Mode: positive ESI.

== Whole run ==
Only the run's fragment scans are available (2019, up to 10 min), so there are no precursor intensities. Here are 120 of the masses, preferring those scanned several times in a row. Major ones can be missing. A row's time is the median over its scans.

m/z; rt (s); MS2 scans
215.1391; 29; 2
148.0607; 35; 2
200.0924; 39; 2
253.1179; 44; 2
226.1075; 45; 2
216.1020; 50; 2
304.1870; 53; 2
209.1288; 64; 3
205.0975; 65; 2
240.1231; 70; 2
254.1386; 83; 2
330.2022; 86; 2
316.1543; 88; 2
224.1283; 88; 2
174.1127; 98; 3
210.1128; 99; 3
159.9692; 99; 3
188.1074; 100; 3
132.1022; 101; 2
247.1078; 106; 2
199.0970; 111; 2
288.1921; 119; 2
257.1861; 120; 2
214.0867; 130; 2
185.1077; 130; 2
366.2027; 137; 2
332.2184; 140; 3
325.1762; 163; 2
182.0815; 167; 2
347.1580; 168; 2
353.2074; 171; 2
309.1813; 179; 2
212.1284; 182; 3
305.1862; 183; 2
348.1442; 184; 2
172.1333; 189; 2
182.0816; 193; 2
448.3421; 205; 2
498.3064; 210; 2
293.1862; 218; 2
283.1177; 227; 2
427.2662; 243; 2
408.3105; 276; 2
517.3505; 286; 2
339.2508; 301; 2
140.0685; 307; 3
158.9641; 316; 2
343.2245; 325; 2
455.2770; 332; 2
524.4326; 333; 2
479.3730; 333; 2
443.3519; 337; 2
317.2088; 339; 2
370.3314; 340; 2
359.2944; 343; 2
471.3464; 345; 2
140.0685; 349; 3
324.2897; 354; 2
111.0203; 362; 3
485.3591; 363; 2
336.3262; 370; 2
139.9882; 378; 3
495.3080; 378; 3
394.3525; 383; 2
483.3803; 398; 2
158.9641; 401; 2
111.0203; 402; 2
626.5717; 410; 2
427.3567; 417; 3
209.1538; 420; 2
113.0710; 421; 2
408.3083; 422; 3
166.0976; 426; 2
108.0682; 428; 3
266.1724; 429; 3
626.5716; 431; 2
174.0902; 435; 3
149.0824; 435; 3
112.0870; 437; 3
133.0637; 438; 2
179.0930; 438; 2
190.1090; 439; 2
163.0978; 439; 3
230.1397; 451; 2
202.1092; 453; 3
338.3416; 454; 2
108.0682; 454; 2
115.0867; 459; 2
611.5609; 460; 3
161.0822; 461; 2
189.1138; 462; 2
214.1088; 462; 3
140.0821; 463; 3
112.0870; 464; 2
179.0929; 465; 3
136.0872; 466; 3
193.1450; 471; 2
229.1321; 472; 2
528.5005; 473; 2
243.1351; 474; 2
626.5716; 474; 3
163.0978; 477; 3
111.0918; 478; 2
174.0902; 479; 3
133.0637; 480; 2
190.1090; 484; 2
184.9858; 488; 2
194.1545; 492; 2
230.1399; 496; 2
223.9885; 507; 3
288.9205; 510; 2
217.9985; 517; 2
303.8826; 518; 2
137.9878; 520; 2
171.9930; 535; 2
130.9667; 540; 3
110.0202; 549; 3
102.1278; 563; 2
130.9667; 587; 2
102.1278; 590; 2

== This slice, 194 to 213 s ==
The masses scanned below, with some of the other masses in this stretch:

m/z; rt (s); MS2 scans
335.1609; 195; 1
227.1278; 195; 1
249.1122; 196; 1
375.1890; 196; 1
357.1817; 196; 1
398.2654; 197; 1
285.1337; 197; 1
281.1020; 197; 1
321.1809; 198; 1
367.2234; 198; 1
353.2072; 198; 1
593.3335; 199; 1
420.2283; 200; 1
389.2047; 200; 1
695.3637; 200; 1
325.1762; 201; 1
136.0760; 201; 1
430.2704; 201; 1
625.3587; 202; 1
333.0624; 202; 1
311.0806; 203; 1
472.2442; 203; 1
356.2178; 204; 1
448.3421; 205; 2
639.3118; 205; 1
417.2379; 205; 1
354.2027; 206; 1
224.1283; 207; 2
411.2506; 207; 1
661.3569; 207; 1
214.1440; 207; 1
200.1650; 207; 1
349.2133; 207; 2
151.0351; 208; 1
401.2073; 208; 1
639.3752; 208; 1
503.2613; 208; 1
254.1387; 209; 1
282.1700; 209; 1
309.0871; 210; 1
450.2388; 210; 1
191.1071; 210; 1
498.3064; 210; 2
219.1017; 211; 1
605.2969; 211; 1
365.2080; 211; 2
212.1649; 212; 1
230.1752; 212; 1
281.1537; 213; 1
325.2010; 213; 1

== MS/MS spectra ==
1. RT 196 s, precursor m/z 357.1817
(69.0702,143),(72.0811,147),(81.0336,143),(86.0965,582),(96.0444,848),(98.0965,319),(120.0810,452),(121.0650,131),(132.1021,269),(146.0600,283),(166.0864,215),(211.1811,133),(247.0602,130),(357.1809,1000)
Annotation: Best ion formula, uncertain: C20H25N2O4+. Estimated probability 0.56.
Peak assignments: 69.0702: C5H9+; 72.0811: C4H10N+; 81.0336: C5H5O+; 86.0965: C5H12N+; 96.0444: C5H6NO+; 98.0965: C6H12N+; 120.0810: C8H10N+; 121.0650: C8H9O+; 132.1021: C6H14NO2+; 146.0600: C9H8NO+; 166.0864: C9H12NO2+; 357.1809: C20H25N2O4+ precursor

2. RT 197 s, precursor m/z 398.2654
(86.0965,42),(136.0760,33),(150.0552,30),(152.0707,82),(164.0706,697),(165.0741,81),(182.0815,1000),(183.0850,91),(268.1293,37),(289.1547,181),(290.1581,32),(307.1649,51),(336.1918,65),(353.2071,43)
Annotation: By mass alone: 152.0707 C8H10NO2+. Formula candidates: C20H36N3O5+, score 0.19.

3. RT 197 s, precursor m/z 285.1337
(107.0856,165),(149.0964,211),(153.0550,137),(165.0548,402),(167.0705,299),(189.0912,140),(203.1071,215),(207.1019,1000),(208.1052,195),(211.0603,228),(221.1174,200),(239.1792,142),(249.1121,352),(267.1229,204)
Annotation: Likely formula C14H20O6 ([M+H]+, ion C14H21O6+). Estimated probability 0.95.
Possible structures for C14H20O6 [M+H]+ (probability): Cc1c(CCCC(C)O)oc(CCC(=O)O)c1C(=O)O 21%; other 79%
Peak assignments: 107.0856: C8H11+; 149.0964: C10H13O+; 153.0550: C8H9O3+; 165.0548: C9H9O3+; 167.0705: C9H11O3+; 189.0912: C12H13O2+; 203.1071: C13H15O2+; 207.1019: C12H15O3+ loss of C2H6O3; 211.0603: C10H11O5+ loss of C4H10O; 221.1174: C13H17O3+ loss of CH2O2 + H2O; 249.1121: C14H17O4+ loss of 2 H2O; 267.1229: C14H19O5+ loss of H2O

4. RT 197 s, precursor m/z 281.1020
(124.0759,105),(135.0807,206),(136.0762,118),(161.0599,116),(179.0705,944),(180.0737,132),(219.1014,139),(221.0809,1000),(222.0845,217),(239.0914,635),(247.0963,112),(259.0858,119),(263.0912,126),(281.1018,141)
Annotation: Likely formula C14H16O6 ([M+H]+, ion C14H17O6+). Estimated probability 0.80.
Peak assignments: 135.0807: C9H11O+; 161.0599: C10H9O2+; 179.0705: C10H11O3+; 219.1014: C13H15O3+ loss of CH2O3; 221.0809: C12H13O4+ loss of C2H4O2; 239.0914: C12H15O5+ loss of C2H2O; 263.0912: C14H15O5+ loss of H2O; 281.1018: C14H17O6+ precursor

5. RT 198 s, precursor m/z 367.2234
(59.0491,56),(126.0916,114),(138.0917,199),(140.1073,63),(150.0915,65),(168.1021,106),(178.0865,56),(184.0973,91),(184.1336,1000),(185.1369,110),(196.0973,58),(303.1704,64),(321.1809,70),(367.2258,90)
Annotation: Likely formula C19H30N2O5 ([M+H]+, ion C19H31N2O5+). A better scan would help confirm this. Estimated probability 0.83.
Peak assignments: 59.0491: C3H7O+; 126.0916: C7H12NO+; 138.0917: C8H12NO+; 140.1073: C8H14NO+; 150.0915: C9H12NO+; 168.1021: C9H14NO2+; 178.0865: C10H12NO2+; 184.0973: C9H14NO3+; 184.1336: C10H18NO2+; 196.0973: C10H14NO3+; 303.1704: C17H23N2O3+; 321.1809: C17H25N2O4+ loss of C2H6O; 367.2258: C19H31N2O5+ precursor

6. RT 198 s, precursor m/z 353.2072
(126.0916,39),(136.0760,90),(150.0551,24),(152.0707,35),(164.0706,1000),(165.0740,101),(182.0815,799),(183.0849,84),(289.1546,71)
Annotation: Best ion formula, uncertain: C18H29N2O5+. Estimated probability 0.71.
Peak assignments: 136.0760: C8H10NO+; 164.0706: C9H10NO2+; 182.0815: C9H12NO3+; 289.1546: C16H21N2O3+

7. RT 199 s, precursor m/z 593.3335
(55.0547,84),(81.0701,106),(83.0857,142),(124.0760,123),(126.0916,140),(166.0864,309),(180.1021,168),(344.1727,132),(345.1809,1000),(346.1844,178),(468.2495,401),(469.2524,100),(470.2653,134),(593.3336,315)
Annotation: Tentatively Urobilinogen, CCC1=C(C)C(Cc2[nH]c(Cc3[nH]c(CC4NC(=O)C(C)=C4CC)c(C)c3CCC(=O)O)c(CCC(=O)O)c2C)NC1=O (C33H44N4O6, [M+H]+). Estimated probability 0.53.
Possible structures for C33H44N4O6 [M+H]+ (probability): Urobilinogen, CCC1=C(C)C(Cc2[nH]c(Cc3[nH]c(CC4NC(=O)C(C)=C4CC)c(C)c3CCC(=O)O)c(CCC(=O)O)c2C)NC1=O 53%; other 47%
Peak assignments: 55.0547: C4H7+; 81.0701: C6H9+; 83.0857: C6H11+; 124.0760: C7H10NO+; 126.0916: C7H12NO+; 166.0864: C9H12NO2+; 180.1021: C10H14NO2+; 344.1727: C19H24N2O4+•; 345.1809: C19H25N2O4+; 468.2495: C26H34N3O5+; 470.2653: C26H36N3O5+; 593.3336: C33H45N4O6+ precursor

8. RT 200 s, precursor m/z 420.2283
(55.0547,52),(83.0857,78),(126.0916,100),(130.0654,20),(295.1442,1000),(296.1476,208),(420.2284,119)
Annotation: Likely formula C25H29N3O3 ([M+H]+, ion C25H30N3O3+). Estimated probability 0.70.
Peak assignments: 55.0547: C4H7+; 83.0857: C6H11+; 126.0916: C7H12NO+; 295.1442: C18H19N2O2+; 420.2284: C25H30N3O3+ precursor

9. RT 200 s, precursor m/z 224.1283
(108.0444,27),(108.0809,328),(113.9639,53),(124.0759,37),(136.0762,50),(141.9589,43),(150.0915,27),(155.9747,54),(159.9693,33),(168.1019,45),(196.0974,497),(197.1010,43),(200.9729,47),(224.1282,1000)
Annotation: Best ion formula, uncertain: C12H18NO3+. Estimated probability 0.62.
Peak assignments: 108.0444: C6H6NO+; 108.0809: C7H10N+; 124.0759: C7H10NO+; 136.0762: C8H10NO+ loss of C4H8O2; 150.0915: C9H12NO+ loss of C3H6O2; 168.1019: C9H14NO2+ loss of C3H4O; 196.0974: C10H14NO3+ loss of C2H4; 224.1282: C12H18NO3+ precursor

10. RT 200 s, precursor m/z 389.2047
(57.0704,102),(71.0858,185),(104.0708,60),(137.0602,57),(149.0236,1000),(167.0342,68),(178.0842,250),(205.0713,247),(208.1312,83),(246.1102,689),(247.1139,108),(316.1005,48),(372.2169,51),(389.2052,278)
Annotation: Comes out with scan 5, and the two masses fit one molecule, C19H30N2O5, as [M+H]+ there and [M+Na]+ here. That would make the ion C19H30N2NaO5+.
Peak assignments: 57.0704: C4H9+; 71.0858: C5H11+; 104.0708: C4H10NO2+; 137.0602: C8H9O2+; 149.0236: C8H5O3+; 167.0342: C8H7O4+; 178.0842: C8H13NNaO2+; 205.0713: C9H12NNaO3+•; 208.1312: C10H19NNaO2+; 246.1102: C12H17NNaO3+; 389.2052: C19H30N2NaO5+ precursor

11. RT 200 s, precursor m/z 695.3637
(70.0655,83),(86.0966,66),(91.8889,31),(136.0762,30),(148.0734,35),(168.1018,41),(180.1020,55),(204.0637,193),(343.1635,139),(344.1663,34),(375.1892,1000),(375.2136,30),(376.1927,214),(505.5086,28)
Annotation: By mass alone: 86.0966 C5H12N+, 70.0655 C4H8N+.

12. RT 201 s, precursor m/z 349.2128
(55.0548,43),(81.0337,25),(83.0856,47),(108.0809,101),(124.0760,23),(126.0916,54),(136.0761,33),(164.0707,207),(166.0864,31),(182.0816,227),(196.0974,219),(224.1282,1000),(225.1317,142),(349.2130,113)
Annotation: By mass alone: 126.0916 C7H12NO+, 108.0809 C7H10N+. Formula candidates: C19H29N2O4+, score 0.21.

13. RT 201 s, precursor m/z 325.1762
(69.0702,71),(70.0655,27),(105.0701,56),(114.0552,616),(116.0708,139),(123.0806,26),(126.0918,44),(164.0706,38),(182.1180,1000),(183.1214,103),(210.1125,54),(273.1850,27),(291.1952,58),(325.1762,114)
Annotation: Best ion formula, uncertain: C16H25N2O5+. The call may need more than this one scan. Estimated probability 0.50.
Peak assignments: 69.0702: C5H9+; 105.0701: C8H9+; 114.0552: C5H8NO2+; 116.0708: C5H10NO2+; 126.0918: C7H12NO+; 182.1180: C10H16NO2+; 210.1125: C11H16NO3+; 325.1762: C16H25N2O5+ precursor

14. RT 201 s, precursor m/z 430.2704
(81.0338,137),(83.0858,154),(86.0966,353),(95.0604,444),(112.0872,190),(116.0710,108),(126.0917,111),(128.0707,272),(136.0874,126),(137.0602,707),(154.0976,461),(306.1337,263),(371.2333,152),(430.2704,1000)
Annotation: Best ion formula, uncertain: C24H36N3O4+. Estimated probability 0.53.
Peak assignments: 81.0338: C5H5O+; 83.0858: C6H11+; 86.0966: C5H12N+; 95.0604: C5H7N2+; 112.0872: C5H10N3+; 116.0710: C5H10NO2+; 126.0917: C7H12NO+; 128.0707: C6H10NO2+; 136.0874: C7H10N3+; 137.0602: C8H9O2+; 154.0976: C7H12N3O+; 371.2333: C22H31N2O3+ loss of C2H5NO; 430.2704: C24H36N3O4+ precursor

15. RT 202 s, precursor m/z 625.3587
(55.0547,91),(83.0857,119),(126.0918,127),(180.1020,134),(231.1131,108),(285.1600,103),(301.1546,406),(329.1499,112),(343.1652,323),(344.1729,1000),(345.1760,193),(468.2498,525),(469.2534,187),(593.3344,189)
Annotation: Likely formula C34H48N4O7 ([M+H]+, ion C34H49N4O7+). Estimated probability 0.95.
Peak assignments: 55.0547: C4H7+; 83.0857: C6H11+; 126.0918: C7H12NO+; 180.1020: C10H14NO2+; 231.1131: C13H15N2O2+; 285.1600: C17H21N2O2+; 301.1546: C17H21N2O3+; 329.1499: C18H21N2O4+; 343.1652: C19H23N2O4+; 344.1729: C19H24N2O4+•; 468.2498: C26H34N3O5+; 593.3344: C33H45N4O6+ loss of CH4O

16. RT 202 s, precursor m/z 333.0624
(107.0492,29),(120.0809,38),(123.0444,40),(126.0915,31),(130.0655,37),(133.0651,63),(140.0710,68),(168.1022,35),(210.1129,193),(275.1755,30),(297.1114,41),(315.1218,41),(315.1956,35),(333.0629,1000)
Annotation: Best ion formula, uncertain: C12H14N4NaO4S+. A better scan would help confirm this. Estimated probability 0.83.
Peak assignments: 107.0492: C7H7O+; 120.0809: C8H10N+; 123.0444: C7H7O2+; 126.0915: C7H12NO+; 130.0655: C9H8N+; 133.0651: C9H9O+; 140.0710: C7H10NO2+; 168.1022: C9H14NO2+; 333.0629: C12H14N4NaO4S+ precursor

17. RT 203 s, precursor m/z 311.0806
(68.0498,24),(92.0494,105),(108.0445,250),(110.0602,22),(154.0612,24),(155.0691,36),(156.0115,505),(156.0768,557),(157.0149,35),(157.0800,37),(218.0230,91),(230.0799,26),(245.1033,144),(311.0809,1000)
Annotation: Neutral formula C12H14N4O4S ([M+H]+); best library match Sulfadimethoxine, SMILES COc1cc(NS(=O)(=O)c2ccc(N)cc2)nc(OC)n1. The isomer Sulfadoxine (COc1ncnc(NS(=O)(=O)c2ccc(N)cc2)c1OC) fits about as well.
Peak assignments: 92.0494: C6H6N+; 108.0445: C6H6NO+; 110.0602: C6H8NO+; 154.0612: C6H8N3O2+; 156.0115: C6H6NO2S+; 156.0768: C6H10N3O2+; 218.0230: C6H8N3O4S+ loss of C6H7N; 245.1033: C12H13N4O2+ loss of H2O2S; 311.0809: C12H15N4O4S+ precursor

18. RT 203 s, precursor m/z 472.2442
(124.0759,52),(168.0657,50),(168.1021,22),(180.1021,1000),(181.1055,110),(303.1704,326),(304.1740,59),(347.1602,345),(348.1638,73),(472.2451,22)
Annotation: Likely formula C25H33N3O6 ([M+H]+, ion C25H34N3O6+). A better scan would help confirm this. Estimated probability 0.74.
Peak assignments: 124.0759: C7H10NO+; 168.0657: C8H10NO3+; 180.1021: C10H14NO2+; 303.1704: C17H23N2O3+; 347.1602: C18H23N2O5+; 472.2451: C25H34N3O6+ precursor

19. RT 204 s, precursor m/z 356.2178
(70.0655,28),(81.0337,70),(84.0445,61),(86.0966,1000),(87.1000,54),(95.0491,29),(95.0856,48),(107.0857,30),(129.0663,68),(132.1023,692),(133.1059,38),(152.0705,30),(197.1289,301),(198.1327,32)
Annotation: Ion formula C17H30N3O5+; adduct and structure open. Estimated probability 1.00.
Peak assignments: 81.0337: C5H5O+; 84.0445: C4H6NO+; 86.0966: C5H12N+; 95.0856: C7H11+; 129.0663: C5H9N2O2+; 132.1023: C6H14NO2+; 197.1289: C10H17N2O2+

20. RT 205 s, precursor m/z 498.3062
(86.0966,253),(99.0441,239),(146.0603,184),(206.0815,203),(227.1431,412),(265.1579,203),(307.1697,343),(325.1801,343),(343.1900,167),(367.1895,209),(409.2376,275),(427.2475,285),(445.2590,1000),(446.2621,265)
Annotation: Best ion formula, uncertain: C26H44NO8+. Estimated probability 0.81.
Peak assignments: 99.0441: C5H7O2+; 206.0815: C11H12NO3+; 227.1431: C16H19O+; 409.2376: C26H33O4+; 427.2475: C26H35O5+; 445.2590: C26H37O6+ loss of 2 H2O + NH3

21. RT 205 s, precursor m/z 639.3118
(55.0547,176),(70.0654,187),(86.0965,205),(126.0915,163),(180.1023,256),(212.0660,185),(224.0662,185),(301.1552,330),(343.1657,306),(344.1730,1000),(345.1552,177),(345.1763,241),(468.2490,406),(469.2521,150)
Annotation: By mass alone: 126.0915 C7H12NO+, 86.0965 C5H12N+, 70.0654 C4H8N+, 55.0547 C4H7+. Possible markers: 86.0965 (leucine or isoleucine immonium), 70.0654 (proline immonium).

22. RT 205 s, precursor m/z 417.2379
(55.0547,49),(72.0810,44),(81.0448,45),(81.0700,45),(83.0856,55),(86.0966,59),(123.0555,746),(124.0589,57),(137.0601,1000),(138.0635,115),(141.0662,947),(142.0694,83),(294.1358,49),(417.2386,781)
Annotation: Formula candidates: C23H33N2O5+, score 0.84. Top candidate: [M+H]+ of C23H32N2O5. If C23H33N2O5+: assigned product ions: 141.0662 C6H9N2O2+, 137.0601 C8H9O2+, 123.0555 C6H7N2O+, 86.0966 C5H12N+, 83.0856 C6H11+, 81.0700 C6H9+, 81.0448 C4H5N2+, 72.0810 C4H10N+, 55.0547 C4H7+.

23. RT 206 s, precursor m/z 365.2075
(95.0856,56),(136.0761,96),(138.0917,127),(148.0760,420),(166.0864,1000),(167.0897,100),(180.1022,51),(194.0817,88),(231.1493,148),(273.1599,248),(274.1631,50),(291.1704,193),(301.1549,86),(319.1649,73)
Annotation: Best ion formula, uncertain: C19H29N2O5+. Estimated probability 0.75.
Peak assignments: 95.0856: C7H11+; 136.0761: C8H10NO+; 138.0917: C8H12NO+; 148.0760: C9H10NO+; 166.0864: C9H12NO2+; 180.1022: C10H14NO2+; 194.0817: C10H12NO3+; 231.1493: C14H19N2O+; 273.1599: C16H21N2O2+ loss of C3H8O3; 291.1704: C16H23N2O3+ loss of C3H6O2; 301.1549: C17H21N2O3+; 319.1649: C17H23N2O4+ loss of C2H6O

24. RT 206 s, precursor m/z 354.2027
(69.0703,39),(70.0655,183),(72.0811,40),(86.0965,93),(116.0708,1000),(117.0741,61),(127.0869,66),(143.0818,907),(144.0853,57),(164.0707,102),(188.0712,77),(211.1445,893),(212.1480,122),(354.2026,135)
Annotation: Formula candidates: C17H28N3O5+, score 0.57. Top candidate: [M+H]+ of C17H27N3O5. If C17H28N3O5+: peaks explained: 211.1445 C11H19N2O2+, 188.0712 C11H10NO2+, 164.0707 C9H10NO2+, 143.0818 C6H11N2O2+, 127.0869 C6H11N2O+, 116.0708 C5H10NO2+, 86.0965 C5H12N+, 72.0811 C4H10N+, 70.0655 C4H8N+.

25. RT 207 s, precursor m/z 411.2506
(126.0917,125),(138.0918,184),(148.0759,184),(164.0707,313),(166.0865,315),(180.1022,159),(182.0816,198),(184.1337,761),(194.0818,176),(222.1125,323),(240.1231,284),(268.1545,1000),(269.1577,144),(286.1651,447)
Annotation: Best ion formula, uncertain: C21H35N2O6+. Estimated probability 0.59.
Peak assignments: 126.0917: C7H12NO+; 138.0918: C8H12NO+; 148.0759: C9H10NO+; 164.0707: C9H10NO2+; 166.0865: C9H12NO2+; 180.1022: C10H14NO2+; 182.0816: C9H12NO3+; 184.1337: C10H18NO2+; 194.0818: C10H12NO3+; 222.1125: C12H16NO3+; 240.1231: C12H18NO4+; 268.1545: C14H22NO4+; 286.1651: C14H24NO5+

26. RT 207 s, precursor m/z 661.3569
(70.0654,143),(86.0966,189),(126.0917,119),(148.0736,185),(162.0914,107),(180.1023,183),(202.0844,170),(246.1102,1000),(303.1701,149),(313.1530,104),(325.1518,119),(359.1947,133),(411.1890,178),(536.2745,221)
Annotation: Likely formula C35H50N4O7 ([M+Na]+, ion C35H50N4NaO7+). A better scan would help confirm this. Estimated probability 0.72.
Peak assignments: 70.0654: C4H8N+; 86.0966: C5H12N+; 126.0917: C7H12NO+; 148.0736: C7H11NNaO+; 162.0914: C10H12NO+; 180.1023: C10H14NO2+; 202.0844: C10H13NNaO2+; 246.1102: C12H17NNaO3+; 303.1701: C17H23N2O3+; 313.1530: C16H22N2NaO3+; 359.1947: C18H28N2NaO4+

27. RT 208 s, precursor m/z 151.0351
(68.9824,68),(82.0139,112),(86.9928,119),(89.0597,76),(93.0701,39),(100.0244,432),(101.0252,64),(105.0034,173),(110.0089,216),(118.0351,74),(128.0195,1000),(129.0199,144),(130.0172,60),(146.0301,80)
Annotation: Reads as magnesium adduct ion (MgC5H7N2O2+). Estimated probability 0.79.

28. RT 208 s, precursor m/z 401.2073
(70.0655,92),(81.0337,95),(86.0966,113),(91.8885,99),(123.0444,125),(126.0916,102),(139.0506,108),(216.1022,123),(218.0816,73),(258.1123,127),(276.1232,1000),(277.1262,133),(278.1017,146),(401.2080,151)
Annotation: Likely formula C22H28N2O5 ([M+H]+, ion C22H29N2O5+). Estimated probability 0.77.
Peak assignments: 70.0655: C4H8N+; 81.0337: C5H5O+; 86.0966: C5H12N+; 123.0444: C7H7O2+; 126.0916: C7H12NO+; 139.0506: C6H7N2O2+; 216.1022: C13H14NO2+; 218.0816: C12H12NO3+; 258.1123: C15H16NO3+; 276.1232: C15H18NO4+; 278.1017: C14H16NO5+; 401.2080: C22H29N2O5+ precursor

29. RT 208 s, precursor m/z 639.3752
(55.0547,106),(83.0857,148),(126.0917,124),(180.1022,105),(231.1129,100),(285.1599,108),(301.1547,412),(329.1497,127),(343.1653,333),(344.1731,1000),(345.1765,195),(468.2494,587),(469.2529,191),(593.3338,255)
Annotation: Comes out with scan 26, and together they fit one molecule, C35H50N4O7, as [M+Na]+ there and [M+H]+ here. So this ion is probably C35H51N4O7+.
Peak assignments: 55.0547: C4H7+; 83.0857: C6H11+; 126.0917: C7H12NO+; 180.1022: C10H14NO2+; 231.1129: C13H15N2O2+; 285.1599: C17H21N2O2+; 301.1547: C17H21N2O3+; 329.1497: C18H21N2O4+; 343.1653: C19H23N2O4+; 344.1731: C19H24N2O4+•; 468.2494: C26H34N3O5+; 593.3338: C33H45N4O6+ loss of C2H6O

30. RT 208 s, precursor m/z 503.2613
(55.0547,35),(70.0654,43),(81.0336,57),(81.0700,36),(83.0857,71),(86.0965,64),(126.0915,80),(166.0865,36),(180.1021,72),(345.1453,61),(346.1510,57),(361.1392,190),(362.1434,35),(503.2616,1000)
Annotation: By mass alone: 166.0865 C9H12NO2+, 126.0915 C7H12NO+, 86.0965 C5H12N+, 83.0857 C6H11+, 81.0700 C6H9+, 81.0336 C5H5O+, 70.0654 C4H8N+, 55.0547 C4H7+. Possible markers: 86.0965 (leucine or isoleucine immonium), 70.0654 (proline immonium).

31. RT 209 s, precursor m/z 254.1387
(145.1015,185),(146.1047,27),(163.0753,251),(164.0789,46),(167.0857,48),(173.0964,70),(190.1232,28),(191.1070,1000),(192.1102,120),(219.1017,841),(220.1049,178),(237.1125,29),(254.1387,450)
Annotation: Best structure, with high confidence: Ibuprofen carboxy acid, CC(Cc1ccc(C(C)C(=O)O)cc1)C(=O)O (C13H16O4, [M+NH4]+). Estimated probability 0.92.
Possible structures for C13H16O4 [M+NH4]+ (probability): Ibuprofen carboxy acid, CC(Cc1ccc(C(C)C(=O)O)cc1)C(=O)O 92%; other 8%
Peak assignments: 145.1015: C11H13+; 163.0753: C10H11O2+ loss of C3H9NO2; 173.0964: C12H13O+; 191.1070: C12H15O2+ loss of CH5NO2; 219.1017: C13H15O3+ loss of H2O + NH3; 254.1387: C13H20NO4+ precursor

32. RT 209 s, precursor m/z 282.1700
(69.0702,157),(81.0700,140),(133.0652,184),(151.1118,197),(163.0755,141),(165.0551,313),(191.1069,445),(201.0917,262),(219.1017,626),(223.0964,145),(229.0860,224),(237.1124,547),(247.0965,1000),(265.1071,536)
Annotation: Likely formula C15H20O4 ([M+NH4]+, ion C15H24NO4+). Estimated probability 0.92.
Peak assignments: 69.0702: C5H9+; 81.0700: C6H9+; 133.0652: C9H9O+; 151.1118: C10H15O+; 163.0755: C10H11O2+; 165.0551: C9H9O3+; 191.1069: C12H15O2+ loss of C3H9NO2; 201.0917: C13H13O2+; 219.1017: C13H15O3+; 223.0964: C12H15O4+ loss of C3H9N; 237.1124: C13H17O4+ loss of C2H7N

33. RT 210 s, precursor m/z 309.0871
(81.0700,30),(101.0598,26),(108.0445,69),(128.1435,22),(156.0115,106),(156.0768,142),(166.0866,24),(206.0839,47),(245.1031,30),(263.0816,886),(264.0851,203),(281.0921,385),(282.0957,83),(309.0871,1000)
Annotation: [M+H]+ of C17H12N2O4, probably Flazin, O=C(O)c1cc2c([nH]c3ccccc32)c(-c2ccc(CO)o2)n1. Estimated probability 0.78.
Possible structures for C17H12N2O4 [M+H]+ (probability): Flazin, O=C(O)c1cc2c([nH]c3ccccc32)c(-c2ccc(CO)o2)n1 78%; other 22%
Peak assignments: 108.0445: C6H6NO+; 263.0816: C16H11N2O2+ loss of CH2O2; 281.0921: C16H13N2O3+ loss of CO; 309.0871: C17H13N2O4+ precursor

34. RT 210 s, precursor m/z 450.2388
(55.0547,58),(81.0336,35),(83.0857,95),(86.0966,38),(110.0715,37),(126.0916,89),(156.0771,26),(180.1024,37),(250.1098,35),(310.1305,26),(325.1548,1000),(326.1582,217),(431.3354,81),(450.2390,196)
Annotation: Best ion formula, uncertain: C26H32N3O4+. Estimated probability 0.57.
Peak assignments: 55.0547: C4H7+; 83.0857: C6H11+; 126.0916: C7H12NO+; 325.1548: C19H21N2O3+; 450.2390: C26H32N3O4+ precursor

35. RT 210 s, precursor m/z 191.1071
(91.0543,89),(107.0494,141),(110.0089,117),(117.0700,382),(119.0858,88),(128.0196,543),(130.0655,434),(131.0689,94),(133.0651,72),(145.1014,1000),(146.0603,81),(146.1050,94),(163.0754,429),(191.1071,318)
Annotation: Ion formula C12H15O2+; adduct and structure open. A better scan would help confirm this. Estimated probability 0.97.
Possible structures for C12H14O2 [M+H]+ (probability): 2-(4-prop-2-enylphenyl)propanoic acid, C=CCc1ccc(C(C)C(=O)O)cc1 10%; other 90%
Peak assignments: 91.0543: C7H7+; 107.0494: C7H7O+ loss of C5H8O; 117.0700: C9H9+ loss of C3H6O2; 119.0858: C9H11+ loss of C3H4O2; 133.0651: C9H9O+ loss of C3H6O; 145.1014: C11H13+ loss of CH2O2; 163.0754: C10H11O2+ loss of C2H4; 191.1071: C12H15O2+ precursor

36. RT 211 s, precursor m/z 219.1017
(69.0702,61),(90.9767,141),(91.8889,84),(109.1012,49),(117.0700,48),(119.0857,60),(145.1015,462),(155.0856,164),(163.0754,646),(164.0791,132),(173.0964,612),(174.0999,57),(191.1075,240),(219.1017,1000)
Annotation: Comes out with scan 31, and together they fit one molecule, C13H16O4, as [M+NH4]+ there and [M+H-H2O]+ here. So this ion is probably C13H15O3+.
Peak assignments: 69.0702: C5H9+; 117.0700: C9H9+; 119.0857: C9H11+; 145.1015: C11H13+ loss of C2H2O3; 155.0856: C12H11+ loss of CH2O2 + H2O; 163.0754: C10H11O2+ loss of C3H4O; 173.0964: C12H13O+ loss of CH2O2; 191.1075: C12H15O2+ loss of CO; 219.1017: C13H15O3+ precursor

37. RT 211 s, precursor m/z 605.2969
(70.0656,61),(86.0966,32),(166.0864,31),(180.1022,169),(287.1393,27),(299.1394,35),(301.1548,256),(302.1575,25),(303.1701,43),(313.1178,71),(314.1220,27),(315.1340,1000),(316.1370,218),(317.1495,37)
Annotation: Ion formula C33H41N4O7+; adduct and structure open. Estimated probability 0.97.
Peak assignments: 70.0656: C4H8N+; 180.1022: C10H14NO2+; 301.1548: C17H21N2O3+; 303.1701: C17H23N2O3+; 313.1178: C17H17N2O4+; 315.1340: C17H19N2O4+

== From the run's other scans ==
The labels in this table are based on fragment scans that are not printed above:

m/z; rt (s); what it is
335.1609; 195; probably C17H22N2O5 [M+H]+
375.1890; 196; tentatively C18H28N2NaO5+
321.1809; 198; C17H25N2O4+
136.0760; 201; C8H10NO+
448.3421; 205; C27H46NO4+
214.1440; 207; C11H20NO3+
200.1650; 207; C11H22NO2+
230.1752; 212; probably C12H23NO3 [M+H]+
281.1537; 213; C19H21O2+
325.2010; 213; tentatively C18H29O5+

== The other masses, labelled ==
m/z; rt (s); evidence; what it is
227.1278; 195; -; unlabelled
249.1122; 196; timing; probably [M+H-2H2O]+ of the molecule that gives 285.1337 (C14H20O6)
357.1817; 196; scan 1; tentatively C20H25N2O4+
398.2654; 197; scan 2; unlabelled
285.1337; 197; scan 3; probably C14H20O6 [M+H]+
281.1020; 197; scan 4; probably C14H16O6 [M+H]+
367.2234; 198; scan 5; probably C19H30N2O5 [M+H]+
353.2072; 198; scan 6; tentatively C18H29N2O5+
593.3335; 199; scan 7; tentatively Urobilinogen, C33H44N4O6 [M+H]+
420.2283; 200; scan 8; probably C25H29N3O3 [M+H]+
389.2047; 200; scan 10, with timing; probably [M+Na]+ of the molecule that gives 367.2234 (C19H30N2O5)
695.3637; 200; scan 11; unlabelled
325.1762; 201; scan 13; tentatively C16H25N2O5+
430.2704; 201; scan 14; tentatively C24H36N3O4+
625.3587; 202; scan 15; probably C34H48N4O7 [M+H]+
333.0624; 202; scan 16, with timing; probably [M+Na]+ of the molecule that gives 311.0806 (putatively Sulfadimethoxine or an isomer), often an added standard
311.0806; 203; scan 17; putatively Sulfadimethoxine or an isomer, C12H14N4O4S [M+H]+, often an added standard
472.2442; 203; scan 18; probably C25H33N3O6 [M+H]+
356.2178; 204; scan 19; C17H30N3O5+
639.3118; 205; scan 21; unlabelled
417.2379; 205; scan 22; unlabelled
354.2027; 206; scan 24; unlabelled
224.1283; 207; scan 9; tentatively C12H18NO3+
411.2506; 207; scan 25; tentatively C21H35N2O6+
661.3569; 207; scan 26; probably C35H50N4O7 [M+Na]+
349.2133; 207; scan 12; unlabelled
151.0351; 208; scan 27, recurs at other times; probably a magnesium adduct ion (perhaps background, or a peak's tail)
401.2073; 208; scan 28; probably C22H28N2O5 [M+H]+
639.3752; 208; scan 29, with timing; probably [M+H]+ of the molecule that gives 661.3569 (C35H50N4O7)
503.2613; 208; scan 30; unlabelled
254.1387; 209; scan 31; Ibuprofen carboxy acid, C13H16O4 [M+NH4]+
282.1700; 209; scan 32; probably C15H20O4 [M+NH4]+
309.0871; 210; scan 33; likely Flazin, C17H12N2O4 [M+H]+
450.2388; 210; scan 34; tentatively C26H32N3O4+
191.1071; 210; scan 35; probably C12H15O2+
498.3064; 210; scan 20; tentatively C26H44NO8+
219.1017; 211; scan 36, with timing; probably [M+H-H2O]+ of the molecule that gives 254.1387 (Ibuprofen carboxy acid)
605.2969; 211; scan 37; C33H41N4O7+
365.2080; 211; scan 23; tentatively C19H29N2O5+
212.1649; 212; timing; probably [M+H-H2O]+ of the molecule that gives 230.1752 (C12H23NO3)

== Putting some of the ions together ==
- At 197 s, 2 masses probably come from one molecule, C14H20O6: 285.1337 [M+H]+ and 249.1122 [M+H-2H2O]+.
- At 198 s, 2 masses probably come from one molecule, C19H30N2O5: 367.2234 [M+H]+ and 389.2047 [M+Na]+.
- At 203 s, 2 masses probably come from one molecule, putatively Sulfadimethoxine or an isomer (C12H14N4O4S), often an added standard: 311.0806 [M+H]+ and 333.0624 [M+Na]+.
- At 207 s, 2 masses probably come from one molecule, C35H50N4O7: 661.3569 [M+Na]+ and 639.3752 [M+H]+.
- At 209 s, 2 masses probably come from one molecule, Ibuprofen carboxy acid (C13H16O4): 254.1387 [M+NH4]+ and 219.1017 [M+H-H2O]+.
- At 212 s, 2 masses probably come from one molecule, C12H23NO3: 230.1752 [M+H]+ and 212.1649 [M+H-H2O]+.